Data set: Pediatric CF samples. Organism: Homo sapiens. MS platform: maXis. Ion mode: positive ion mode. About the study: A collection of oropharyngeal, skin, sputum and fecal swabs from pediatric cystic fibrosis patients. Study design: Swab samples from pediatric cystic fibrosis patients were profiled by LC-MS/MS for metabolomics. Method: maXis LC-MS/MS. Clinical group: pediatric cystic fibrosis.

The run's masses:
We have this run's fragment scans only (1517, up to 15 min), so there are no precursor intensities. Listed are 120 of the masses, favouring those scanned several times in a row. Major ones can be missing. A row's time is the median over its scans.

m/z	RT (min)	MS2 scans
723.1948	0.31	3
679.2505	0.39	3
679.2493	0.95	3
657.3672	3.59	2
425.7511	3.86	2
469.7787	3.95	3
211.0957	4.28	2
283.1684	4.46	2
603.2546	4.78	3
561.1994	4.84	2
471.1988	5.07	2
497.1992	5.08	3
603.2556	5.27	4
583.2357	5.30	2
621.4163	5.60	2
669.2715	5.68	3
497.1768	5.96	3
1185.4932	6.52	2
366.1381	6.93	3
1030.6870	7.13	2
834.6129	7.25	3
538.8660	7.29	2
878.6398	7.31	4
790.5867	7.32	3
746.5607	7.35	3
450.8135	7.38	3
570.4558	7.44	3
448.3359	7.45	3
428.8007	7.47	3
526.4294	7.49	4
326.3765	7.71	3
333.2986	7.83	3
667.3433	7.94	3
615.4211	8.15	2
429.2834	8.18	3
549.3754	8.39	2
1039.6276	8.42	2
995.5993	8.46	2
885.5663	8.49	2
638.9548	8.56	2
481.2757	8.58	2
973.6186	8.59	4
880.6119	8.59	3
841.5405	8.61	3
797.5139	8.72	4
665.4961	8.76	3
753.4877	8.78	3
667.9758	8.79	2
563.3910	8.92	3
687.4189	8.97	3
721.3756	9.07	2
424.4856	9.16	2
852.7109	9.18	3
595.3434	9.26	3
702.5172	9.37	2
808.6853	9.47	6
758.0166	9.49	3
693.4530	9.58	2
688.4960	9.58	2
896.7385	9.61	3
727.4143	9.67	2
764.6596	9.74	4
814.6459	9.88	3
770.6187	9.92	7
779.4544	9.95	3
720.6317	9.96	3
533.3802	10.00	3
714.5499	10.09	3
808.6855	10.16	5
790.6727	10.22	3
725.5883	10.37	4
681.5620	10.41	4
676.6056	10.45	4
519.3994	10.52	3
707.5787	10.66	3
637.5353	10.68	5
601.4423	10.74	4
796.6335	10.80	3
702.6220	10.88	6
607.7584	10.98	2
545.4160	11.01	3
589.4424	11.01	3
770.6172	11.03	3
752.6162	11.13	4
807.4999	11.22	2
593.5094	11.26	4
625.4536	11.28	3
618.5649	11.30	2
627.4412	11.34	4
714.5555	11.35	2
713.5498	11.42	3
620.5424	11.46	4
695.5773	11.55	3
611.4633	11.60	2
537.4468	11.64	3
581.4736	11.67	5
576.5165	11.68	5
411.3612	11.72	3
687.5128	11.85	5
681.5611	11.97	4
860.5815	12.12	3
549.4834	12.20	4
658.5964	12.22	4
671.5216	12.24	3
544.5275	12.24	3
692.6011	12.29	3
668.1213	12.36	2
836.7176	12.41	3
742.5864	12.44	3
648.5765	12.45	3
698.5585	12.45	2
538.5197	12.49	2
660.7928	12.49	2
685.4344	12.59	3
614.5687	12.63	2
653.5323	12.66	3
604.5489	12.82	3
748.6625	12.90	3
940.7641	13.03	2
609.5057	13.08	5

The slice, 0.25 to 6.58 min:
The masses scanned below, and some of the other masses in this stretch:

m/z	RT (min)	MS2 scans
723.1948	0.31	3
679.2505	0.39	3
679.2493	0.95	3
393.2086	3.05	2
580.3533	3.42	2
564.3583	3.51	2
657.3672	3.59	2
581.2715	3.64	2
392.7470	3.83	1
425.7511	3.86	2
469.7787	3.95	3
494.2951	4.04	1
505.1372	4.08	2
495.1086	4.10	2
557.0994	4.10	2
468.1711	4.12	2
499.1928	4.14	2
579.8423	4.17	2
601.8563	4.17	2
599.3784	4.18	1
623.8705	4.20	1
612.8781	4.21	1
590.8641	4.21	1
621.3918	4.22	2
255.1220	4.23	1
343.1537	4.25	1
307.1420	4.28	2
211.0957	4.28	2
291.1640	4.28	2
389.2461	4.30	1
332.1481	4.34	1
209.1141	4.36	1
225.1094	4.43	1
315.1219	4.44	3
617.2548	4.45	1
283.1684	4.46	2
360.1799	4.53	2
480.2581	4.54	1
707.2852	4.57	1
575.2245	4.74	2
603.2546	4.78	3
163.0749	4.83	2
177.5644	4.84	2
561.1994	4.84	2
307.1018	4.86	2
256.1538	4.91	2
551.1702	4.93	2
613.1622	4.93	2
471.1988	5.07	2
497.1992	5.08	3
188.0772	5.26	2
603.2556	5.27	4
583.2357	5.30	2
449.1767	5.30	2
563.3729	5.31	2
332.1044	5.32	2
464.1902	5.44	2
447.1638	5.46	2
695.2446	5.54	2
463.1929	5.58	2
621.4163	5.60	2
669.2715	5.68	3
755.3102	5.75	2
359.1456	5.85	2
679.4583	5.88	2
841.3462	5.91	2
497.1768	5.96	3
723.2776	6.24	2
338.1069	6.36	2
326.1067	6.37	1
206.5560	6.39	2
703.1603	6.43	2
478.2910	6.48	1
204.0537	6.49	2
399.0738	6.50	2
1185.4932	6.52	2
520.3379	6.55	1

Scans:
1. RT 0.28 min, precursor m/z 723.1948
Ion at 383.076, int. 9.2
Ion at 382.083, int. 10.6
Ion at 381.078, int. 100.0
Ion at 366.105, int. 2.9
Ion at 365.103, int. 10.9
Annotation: Candidate ion formulas, none certain: C23H40N4O20P+, score 0.39.

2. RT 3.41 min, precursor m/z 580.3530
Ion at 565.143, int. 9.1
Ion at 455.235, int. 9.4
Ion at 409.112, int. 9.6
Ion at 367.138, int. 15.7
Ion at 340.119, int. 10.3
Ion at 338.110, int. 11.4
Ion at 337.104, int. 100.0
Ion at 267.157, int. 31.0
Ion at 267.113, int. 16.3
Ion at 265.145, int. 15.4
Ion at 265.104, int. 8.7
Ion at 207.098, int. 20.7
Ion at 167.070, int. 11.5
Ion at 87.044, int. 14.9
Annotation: Fragments with one fitting formula: 87.044 C4H7O2+.

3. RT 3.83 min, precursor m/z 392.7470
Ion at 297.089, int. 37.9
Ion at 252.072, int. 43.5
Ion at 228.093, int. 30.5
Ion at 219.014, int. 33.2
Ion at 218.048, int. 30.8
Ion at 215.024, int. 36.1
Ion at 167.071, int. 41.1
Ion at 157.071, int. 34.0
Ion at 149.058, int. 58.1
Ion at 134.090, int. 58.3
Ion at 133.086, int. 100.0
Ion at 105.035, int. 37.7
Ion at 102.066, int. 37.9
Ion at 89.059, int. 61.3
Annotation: Fragments with one fitting formula: 167.071 C9H11O3+, 133.086 C6H13O3+, 102.066 C3H8N3O+, 89.059 C4H9O2+. Often a marker: 133.086 (polyethylene glycol unit), 89.059 (polyethylene glycol unit); isomers are possible.

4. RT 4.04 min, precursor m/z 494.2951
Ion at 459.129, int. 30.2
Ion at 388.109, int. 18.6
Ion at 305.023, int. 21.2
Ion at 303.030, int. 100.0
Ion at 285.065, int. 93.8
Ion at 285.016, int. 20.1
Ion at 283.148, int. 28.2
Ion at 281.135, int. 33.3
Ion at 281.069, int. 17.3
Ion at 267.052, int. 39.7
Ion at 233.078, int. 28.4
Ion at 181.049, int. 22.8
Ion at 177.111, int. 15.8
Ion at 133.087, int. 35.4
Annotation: No annotation.

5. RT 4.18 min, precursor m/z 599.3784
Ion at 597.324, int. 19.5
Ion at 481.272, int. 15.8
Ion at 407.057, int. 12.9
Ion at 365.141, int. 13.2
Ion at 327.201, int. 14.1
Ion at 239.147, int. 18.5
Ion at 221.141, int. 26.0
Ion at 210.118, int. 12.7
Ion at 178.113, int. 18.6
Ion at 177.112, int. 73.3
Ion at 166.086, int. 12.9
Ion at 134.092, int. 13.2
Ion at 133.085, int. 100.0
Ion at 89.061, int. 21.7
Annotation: Best ion formula, uncertain: C32H55O10+. A better scan would help confirm this.
Peak assignments:
133.085: C6H13O3+
177.112: C8H17O4+
327.201: C14H31O8+

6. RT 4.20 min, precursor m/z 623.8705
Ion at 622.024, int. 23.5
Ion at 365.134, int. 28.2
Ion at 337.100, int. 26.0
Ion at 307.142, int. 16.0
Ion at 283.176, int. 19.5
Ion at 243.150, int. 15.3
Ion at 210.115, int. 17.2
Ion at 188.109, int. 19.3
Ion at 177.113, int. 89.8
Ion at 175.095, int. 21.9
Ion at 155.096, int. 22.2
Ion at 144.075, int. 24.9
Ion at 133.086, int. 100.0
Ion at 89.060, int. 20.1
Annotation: Fragments with one fitting formula: 133.086 C6H13O3+. Often a marker: 133.086 (polyethylene glycol unit); isomers are possible.

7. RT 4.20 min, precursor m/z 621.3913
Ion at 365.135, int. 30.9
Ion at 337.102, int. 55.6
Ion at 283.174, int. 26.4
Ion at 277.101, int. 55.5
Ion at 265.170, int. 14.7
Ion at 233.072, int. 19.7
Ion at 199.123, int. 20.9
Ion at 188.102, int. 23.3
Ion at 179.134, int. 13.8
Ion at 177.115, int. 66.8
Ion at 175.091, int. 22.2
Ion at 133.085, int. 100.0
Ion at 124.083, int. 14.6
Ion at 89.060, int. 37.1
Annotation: Fragments with one fitting formula: 89.060 C4H9O2+. Often a marker: 89.060 (polyethylene glycol unit); isomers are possible.

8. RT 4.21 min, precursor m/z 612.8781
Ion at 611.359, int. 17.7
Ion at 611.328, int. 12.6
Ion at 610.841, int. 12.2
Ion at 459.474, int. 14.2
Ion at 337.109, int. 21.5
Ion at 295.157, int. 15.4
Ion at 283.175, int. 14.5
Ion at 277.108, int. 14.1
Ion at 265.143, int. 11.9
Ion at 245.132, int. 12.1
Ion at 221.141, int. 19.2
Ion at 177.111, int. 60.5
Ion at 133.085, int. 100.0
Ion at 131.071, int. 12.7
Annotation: Fragments with one fitting formula: 131.071 C6H11O3+.

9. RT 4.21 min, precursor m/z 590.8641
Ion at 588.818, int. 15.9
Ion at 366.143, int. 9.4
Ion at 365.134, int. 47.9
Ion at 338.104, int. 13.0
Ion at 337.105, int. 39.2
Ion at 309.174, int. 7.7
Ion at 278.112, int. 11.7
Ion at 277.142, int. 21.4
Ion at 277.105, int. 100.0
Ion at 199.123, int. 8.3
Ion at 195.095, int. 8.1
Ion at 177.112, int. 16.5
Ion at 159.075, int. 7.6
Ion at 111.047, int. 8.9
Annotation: Fragments with one fitting formula: 159.075 C6H11N2O3+.

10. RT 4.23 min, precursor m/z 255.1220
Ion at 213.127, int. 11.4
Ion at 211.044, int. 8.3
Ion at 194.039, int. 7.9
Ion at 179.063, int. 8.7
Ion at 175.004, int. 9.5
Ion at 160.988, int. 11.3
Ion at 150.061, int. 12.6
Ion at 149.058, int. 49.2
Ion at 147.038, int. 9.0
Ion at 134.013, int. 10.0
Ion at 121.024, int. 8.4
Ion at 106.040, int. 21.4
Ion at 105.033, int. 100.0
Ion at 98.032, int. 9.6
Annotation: [M+H]+ of C13H18O5; best candidate, uncertain: 2-[2-(2-hydroxyethoxy)ethoxy]ethyl benzoate, O=C(OCCOCCOCCO)c1ccccc1.
Peak assignments:
105.033: C7H5O+
106.040: C7H6O+•
Structure candidates for C13H18O5 [M+H]+, most likely first:
2-[2-(2-hydroxyethoxy)ethoxy]ethyl benzoate, O=C(OCCOCCOCCO)c1ccccc1 0.51
not listed 0.49

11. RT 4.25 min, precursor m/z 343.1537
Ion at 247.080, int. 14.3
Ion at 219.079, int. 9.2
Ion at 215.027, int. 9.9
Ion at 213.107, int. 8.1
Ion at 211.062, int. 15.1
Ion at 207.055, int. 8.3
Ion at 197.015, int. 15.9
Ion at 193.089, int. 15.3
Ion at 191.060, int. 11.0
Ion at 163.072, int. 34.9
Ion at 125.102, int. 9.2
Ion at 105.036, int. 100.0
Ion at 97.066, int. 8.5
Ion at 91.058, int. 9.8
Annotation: Best ion formula, uncertain: C20H23O5+. Much of the strong signal is not assigned to this ion.

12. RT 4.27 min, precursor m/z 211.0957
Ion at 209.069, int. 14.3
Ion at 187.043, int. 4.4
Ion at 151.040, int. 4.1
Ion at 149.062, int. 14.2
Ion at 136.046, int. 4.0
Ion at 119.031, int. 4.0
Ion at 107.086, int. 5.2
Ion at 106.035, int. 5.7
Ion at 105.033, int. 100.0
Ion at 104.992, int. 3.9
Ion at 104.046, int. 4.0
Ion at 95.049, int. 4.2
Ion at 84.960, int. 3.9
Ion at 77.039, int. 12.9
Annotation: Likely formula C11H14O4 ([M+H]+, ion C11H15O4+). A better scan would help confirm this.
Peak assignments:
95.049: C6H7O+
105.033: C7H5O+
Structure candidates for C11H14O4 [M+H]+, most likely first:
2-(2-Hydroxyethoxy)ethyl benzoate, O=C(OCCOCCO)c1ccccc1 0.31
not listed 0.69

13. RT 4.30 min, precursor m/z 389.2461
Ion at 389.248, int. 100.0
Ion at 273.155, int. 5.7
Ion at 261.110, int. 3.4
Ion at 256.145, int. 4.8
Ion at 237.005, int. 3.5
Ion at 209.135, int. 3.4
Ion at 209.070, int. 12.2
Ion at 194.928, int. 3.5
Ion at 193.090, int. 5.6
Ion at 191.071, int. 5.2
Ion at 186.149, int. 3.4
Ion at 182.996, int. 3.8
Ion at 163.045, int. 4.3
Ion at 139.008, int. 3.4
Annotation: No annotation.

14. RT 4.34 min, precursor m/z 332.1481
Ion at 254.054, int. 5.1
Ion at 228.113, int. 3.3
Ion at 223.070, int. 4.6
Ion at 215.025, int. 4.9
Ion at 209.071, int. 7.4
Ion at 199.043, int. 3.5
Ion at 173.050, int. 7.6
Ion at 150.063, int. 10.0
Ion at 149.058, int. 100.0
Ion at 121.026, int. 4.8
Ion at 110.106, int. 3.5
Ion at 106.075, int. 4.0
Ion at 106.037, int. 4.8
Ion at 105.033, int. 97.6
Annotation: Composition C18H22NO5+; not identified further. A better scan would help confirm this.

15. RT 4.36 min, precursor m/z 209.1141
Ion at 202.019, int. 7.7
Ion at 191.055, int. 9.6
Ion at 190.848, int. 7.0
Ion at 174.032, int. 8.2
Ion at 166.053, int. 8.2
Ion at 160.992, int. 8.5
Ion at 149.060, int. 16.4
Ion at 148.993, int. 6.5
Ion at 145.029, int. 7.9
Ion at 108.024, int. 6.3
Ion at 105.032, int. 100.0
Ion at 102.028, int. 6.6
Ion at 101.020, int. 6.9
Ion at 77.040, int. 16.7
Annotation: Composition C10H18NaO3+; not identified further. A better scan would help confirm this.

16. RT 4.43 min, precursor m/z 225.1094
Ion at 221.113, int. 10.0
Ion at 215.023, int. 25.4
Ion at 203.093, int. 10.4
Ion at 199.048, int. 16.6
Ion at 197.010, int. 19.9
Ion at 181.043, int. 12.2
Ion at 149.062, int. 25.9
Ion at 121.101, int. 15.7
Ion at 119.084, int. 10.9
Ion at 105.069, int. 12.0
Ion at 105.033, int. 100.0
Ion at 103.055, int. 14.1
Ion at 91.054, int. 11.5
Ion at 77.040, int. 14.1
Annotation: Best ion formula, uncertain: C10H18NaO4+. This spectrum alone may not be enough to confirm it.
Peak assignments:
91.054: C7H7+
105.033: C7H5O+
105.069: C8H9+
119.084: C9H11+
121.101: C9H13+

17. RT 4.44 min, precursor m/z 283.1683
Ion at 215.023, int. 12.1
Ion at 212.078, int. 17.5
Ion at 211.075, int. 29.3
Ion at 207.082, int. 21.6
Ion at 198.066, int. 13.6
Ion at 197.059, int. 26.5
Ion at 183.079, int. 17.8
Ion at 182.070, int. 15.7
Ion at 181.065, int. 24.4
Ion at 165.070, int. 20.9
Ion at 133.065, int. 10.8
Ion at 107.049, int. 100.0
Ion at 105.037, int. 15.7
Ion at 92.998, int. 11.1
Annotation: Composition C19H23O2+; not identified further.
Peak assignments:
107.049: C7H7O+
133.065: C9H9O+
165.070: C13H9+
181.065: C13H9O+
183.079: C13H11O+
197.059: C13H9O2+ (loss of C6H14)
198.066: C13H10O2+•
211.075: C14H11O2+ (loss of C5H12)

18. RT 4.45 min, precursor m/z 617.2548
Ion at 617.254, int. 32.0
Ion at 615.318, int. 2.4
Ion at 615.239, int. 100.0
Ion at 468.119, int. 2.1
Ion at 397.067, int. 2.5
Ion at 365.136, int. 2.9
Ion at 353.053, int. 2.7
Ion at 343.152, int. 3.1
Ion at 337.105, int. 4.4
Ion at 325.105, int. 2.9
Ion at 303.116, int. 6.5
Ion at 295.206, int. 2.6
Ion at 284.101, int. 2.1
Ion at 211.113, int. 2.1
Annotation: Best ion formula, uncertain: C30H42NaO12+. A better scan would help confirm this.

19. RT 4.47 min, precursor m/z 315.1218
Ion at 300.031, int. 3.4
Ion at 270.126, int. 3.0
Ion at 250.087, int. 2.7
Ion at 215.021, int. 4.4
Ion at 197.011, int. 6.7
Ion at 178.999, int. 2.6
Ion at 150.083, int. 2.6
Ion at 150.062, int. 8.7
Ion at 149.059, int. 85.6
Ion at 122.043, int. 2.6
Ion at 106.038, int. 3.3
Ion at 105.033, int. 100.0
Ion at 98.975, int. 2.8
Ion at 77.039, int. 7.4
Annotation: Likely Diethylene glycol dibenzoate, O=C(OCCOCCOC(=O)c1ccccc1)c1ccccc1 or a close isomer (C18H18O5, [M+H]+).
Peak assignments:
77.039: C6H5+
105.033: C7H5O+
149.059: C9H9O2+
Structure candidates for C18H18O5 [M+H]+, most likely first:
Diethylene glycol dibenzoate, O=C(OCCOCCOC(=O)c1ccccc1)c1ccccc1 0.47
not listed 0.53

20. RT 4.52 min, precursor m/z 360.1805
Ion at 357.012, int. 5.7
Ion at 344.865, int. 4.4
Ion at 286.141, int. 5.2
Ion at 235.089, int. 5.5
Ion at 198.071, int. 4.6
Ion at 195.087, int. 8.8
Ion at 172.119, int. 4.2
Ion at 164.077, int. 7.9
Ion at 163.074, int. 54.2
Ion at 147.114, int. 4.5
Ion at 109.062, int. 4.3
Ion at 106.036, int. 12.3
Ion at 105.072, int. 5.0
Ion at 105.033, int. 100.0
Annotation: Composition C20H26NO5+; not identified further. A better scan would help confirm this.
Peak assignments:
105.033: C7H5O+
163.074: C10H11O2+

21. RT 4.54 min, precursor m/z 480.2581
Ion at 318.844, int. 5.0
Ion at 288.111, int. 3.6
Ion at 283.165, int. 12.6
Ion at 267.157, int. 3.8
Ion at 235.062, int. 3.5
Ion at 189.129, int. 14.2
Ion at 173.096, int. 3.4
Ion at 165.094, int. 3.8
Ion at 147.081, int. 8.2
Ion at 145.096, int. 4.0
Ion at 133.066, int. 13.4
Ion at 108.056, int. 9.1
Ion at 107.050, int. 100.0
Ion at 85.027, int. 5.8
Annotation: Composition C25H38NO8+; not identified further. A better scan would help confirm this.

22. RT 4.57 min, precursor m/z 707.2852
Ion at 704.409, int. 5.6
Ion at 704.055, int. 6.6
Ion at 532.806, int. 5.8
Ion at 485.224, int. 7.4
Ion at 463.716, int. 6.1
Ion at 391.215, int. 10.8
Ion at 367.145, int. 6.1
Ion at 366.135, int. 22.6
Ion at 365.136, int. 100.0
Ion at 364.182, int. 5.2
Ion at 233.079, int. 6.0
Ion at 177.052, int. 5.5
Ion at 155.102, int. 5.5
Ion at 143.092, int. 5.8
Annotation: Fragments with one fitting formula: 143.092 C5H11N4O+.

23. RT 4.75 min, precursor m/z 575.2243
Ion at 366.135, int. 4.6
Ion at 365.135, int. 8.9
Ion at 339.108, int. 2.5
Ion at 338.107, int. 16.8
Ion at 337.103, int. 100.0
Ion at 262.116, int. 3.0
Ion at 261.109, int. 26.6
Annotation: Best ion formula, uncertain: C31H36NaO9+.
Peak assignments:
261.109: C13H18NaO4+
337.103: C18H18NaO5+
365.135: C20H22NaO5+

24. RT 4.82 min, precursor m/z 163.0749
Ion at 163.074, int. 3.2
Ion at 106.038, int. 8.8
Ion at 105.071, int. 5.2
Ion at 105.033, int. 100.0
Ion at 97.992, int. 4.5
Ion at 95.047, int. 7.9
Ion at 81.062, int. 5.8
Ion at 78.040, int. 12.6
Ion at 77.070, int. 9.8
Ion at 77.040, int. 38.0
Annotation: Likely formula C10H10O2 ([M+H]+, ion C10H11O2+).
Peak assignments:
105.033: C7H5O+ (loss of C3H6O)
163.074: precursor
Structure candidates for C10H10O2 [M+H]+, most likely first:
Benzoylacetone, CC(=O)CC(=O)c1ccccc1 0.41
Allyl benzoate, C=CCOC(=O)c1ccccc1 0.10
cyclopropyl benzoate, O=C(OC1CC1)c1ccccc1 0.07
not listed 0.42

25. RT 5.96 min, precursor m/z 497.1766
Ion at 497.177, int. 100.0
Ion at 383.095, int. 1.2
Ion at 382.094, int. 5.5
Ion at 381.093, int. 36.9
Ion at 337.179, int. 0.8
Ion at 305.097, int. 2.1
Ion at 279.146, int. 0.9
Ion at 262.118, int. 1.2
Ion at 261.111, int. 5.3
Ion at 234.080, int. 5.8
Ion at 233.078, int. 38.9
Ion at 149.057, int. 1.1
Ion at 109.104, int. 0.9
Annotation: Likely formula C25H30O9 ([M+Na]+, ion C25H30NaO9+).
Peak assignments:
233.078: C11H14NaO4+
261.111: C15H17O4+
305.097: C14H18NaO6+
381.093: C19H18NaO7+
497.177: precursor

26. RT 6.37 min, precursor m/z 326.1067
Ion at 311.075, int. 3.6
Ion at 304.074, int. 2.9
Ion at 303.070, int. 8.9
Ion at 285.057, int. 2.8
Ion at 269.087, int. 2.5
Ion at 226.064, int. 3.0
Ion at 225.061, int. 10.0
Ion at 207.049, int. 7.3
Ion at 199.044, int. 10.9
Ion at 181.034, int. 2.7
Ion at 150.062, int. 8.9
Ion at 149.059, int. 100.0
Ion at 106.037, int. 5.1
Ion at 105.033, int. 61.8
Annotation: Candidate ion formulas, none certain: C11H20NO10+, score 0.68. Top candidate: [M+H]+ of C11H19NO10. Assuming C11H20NO10+: assigned ions: 225.061 C7H13O8+, 207.049 C7H11O7+, 199.044 C5H11O8+, 149.059 C9H9O2+, 105.033 C7H5O+.

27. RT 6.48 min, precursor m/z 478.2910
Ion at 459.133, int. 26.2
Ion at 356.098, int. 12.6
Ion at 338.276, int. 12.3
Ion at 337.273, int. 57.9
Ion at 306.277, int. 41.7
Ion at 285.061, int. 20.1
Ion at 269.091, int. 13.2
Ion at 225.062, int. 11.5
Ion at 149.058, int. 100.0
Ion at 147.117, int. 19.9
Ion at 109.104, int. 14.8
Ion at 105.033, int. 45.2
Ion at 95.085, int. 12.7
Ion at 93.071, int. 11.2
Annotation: Fragments are those of a lysophosphatidylethanolamine. Mass fits LPE 18:2, C23H44NO7P, as [M+H]+. The chain is known only by its carbons and double bonds.
Peak assignments:
95.085: C7H11+
105.033: C7H5O+
147.117: C11H15+
149.058: C9H9O2+
306.277: C20H36NO+
337.273: C21H37O3+

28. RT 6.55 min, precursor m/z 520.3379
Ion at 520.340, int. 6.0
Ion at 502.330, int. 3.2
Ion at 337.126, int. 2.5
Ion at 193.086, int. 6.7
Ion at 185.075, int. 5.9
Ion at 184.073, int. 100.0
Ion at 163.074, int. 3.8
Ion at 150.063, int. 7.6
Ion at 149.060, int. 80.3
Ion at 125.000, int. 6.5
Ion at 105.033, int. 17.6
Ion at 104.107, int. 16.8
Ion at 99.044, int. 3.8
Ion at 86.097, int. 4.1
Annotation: LPC 18:2, C26H50NO7P, [M+H]+; lysophosphatidylcholine by its class-specific fragments. Double-bond position and branching are not determined.
Peak assignments:
86.097: C5H12N+
104.107: C5H14NO+
105.033: C7H5O+
125.000: C2H6O4P+
149.060: C9H9O2+
184.073: C5H15NO4P+
193.086: C11H13O3+
520.340: precursor

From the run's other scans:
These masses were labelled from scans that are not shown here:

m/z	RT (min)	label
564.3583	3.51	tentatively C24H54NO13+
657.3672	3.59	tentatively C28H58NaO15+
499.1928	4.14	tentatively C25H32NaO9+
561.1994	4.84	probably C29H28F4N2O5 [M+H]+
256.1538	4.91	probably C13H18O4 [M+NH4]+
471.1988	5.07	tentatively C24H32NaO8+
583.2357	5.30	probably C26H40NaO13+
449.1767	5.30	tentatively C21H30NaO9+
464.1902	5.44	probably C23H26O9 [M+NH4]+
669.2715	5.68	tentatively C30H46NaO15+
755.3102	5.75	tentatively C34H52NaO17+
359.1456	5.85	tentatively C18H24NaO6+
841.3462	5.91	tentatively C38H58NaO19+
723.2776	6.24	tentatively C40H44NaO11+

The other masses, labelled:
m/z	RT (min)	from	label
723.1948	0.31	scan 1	unlabelled
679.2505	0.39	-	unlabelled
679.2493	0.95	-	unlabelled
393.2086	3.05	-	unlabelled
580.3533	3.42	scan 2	unlabelled
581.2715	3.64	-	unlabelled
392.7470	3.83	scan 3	unlabelled
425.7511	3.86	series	likely a PEG-type polymer or detergent, in a series with steps of C2H4O
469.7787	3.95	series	likely a PEG-type polymer or detergent, in a series with steps of C2H4O
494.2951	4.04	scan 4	unlabelled
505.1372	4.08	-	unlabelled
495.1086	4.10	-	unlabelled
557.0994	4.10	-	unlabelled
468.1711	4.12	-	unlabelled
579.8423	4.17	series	likely a PEG-type polymer or detergent, in a series with steps of C2H4O
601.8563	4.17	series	likely a PEG-type polymer or detergent, in a series with steps of C2H4O
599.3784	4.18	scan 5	tentatively C32H55O10+, in a PEG-type series, so probably a contaminant
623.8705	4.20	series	likely a PEG-type polymer or detergent, in a series with steps of C2H4O
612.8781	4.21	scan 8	unlabelled
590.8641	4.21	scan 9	unlabelled
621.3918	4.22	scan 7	unlabelled
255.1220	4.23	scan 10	tentatively 2-[2-(2-hydroxyethoxy)ethoxy]ethyl benzoate, C13H18O5 [M+H]+, usually a lab contaminant
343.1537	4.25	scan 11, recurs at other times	tentatively C20H23O5+ (the spectrum may be mixed) (perhaps background, or a peak's tail)
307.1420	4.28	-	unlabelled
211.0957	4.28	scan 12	probably C11H14O4 [M+H]+
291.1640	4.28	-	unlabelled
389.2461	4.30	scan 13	unlabelled
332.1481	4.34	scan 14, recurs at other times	probably C18H22NO5+ (perhaps background, or a peak's tail)
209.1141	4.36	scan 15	probably C10H18NaO3+
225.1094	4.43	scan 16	tentatively C10H18NaO4+
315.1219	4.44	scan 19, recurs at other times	likely Diethylene glycol dibenzoate or an isomer, C18H18O5 [M+H]+, usually a lab contaminant (perhaps background, or a peak's tail)
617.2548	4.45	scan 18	tentatively C30H42NaO12+
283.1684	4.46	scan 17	C19H23O2+
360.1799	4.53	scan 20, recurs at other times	probably C20H26NO5+ (perhaps background, or a peak's tail)
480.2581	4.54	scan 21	probably C25H38NO8+
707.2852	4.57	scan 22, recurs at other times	unlabelled (perhaps background, or a peak's tail)
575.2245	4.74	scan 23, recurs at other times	tentatively C31H36NaO9+ (perhaps background, or a peak's tail)
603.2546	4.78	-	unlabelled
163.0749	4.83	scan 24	probably C10H10O2 [M+H]+
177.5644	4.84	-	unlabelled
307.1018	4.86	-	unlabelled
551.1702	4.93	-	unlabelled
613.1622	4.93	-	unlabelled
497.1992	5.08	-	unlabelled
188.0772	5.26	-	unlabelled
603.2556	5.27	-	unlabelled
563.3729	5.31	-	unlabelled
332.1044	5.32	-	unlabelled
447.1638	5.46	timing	probably [M+H]+ of the molecule that gives 464.1902 (C23H26O9)
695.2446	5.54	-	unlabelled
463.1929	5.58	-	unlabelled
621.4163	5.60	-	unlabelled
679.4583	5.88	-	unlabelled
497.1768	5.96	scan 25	probably C25H30O9 [M+Na]+
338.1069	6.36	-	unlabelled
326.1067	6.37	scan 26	unlabelled
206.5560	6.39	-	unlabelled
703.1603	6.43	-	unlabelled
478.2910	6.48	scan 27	LPE 18:2, C23H44NO7P [M+H]+
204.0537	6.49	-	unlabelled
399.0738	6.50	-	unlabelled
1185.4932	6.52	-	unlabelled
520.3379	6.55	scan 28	LPC 18:2, C26H50NO7P [M+H]+

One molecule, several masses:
- At 5.44 min, 2 masses probably come from one molecule, C23H26O9: 464.1902 [M+NH4]+ and 447.1638 [M+H]+.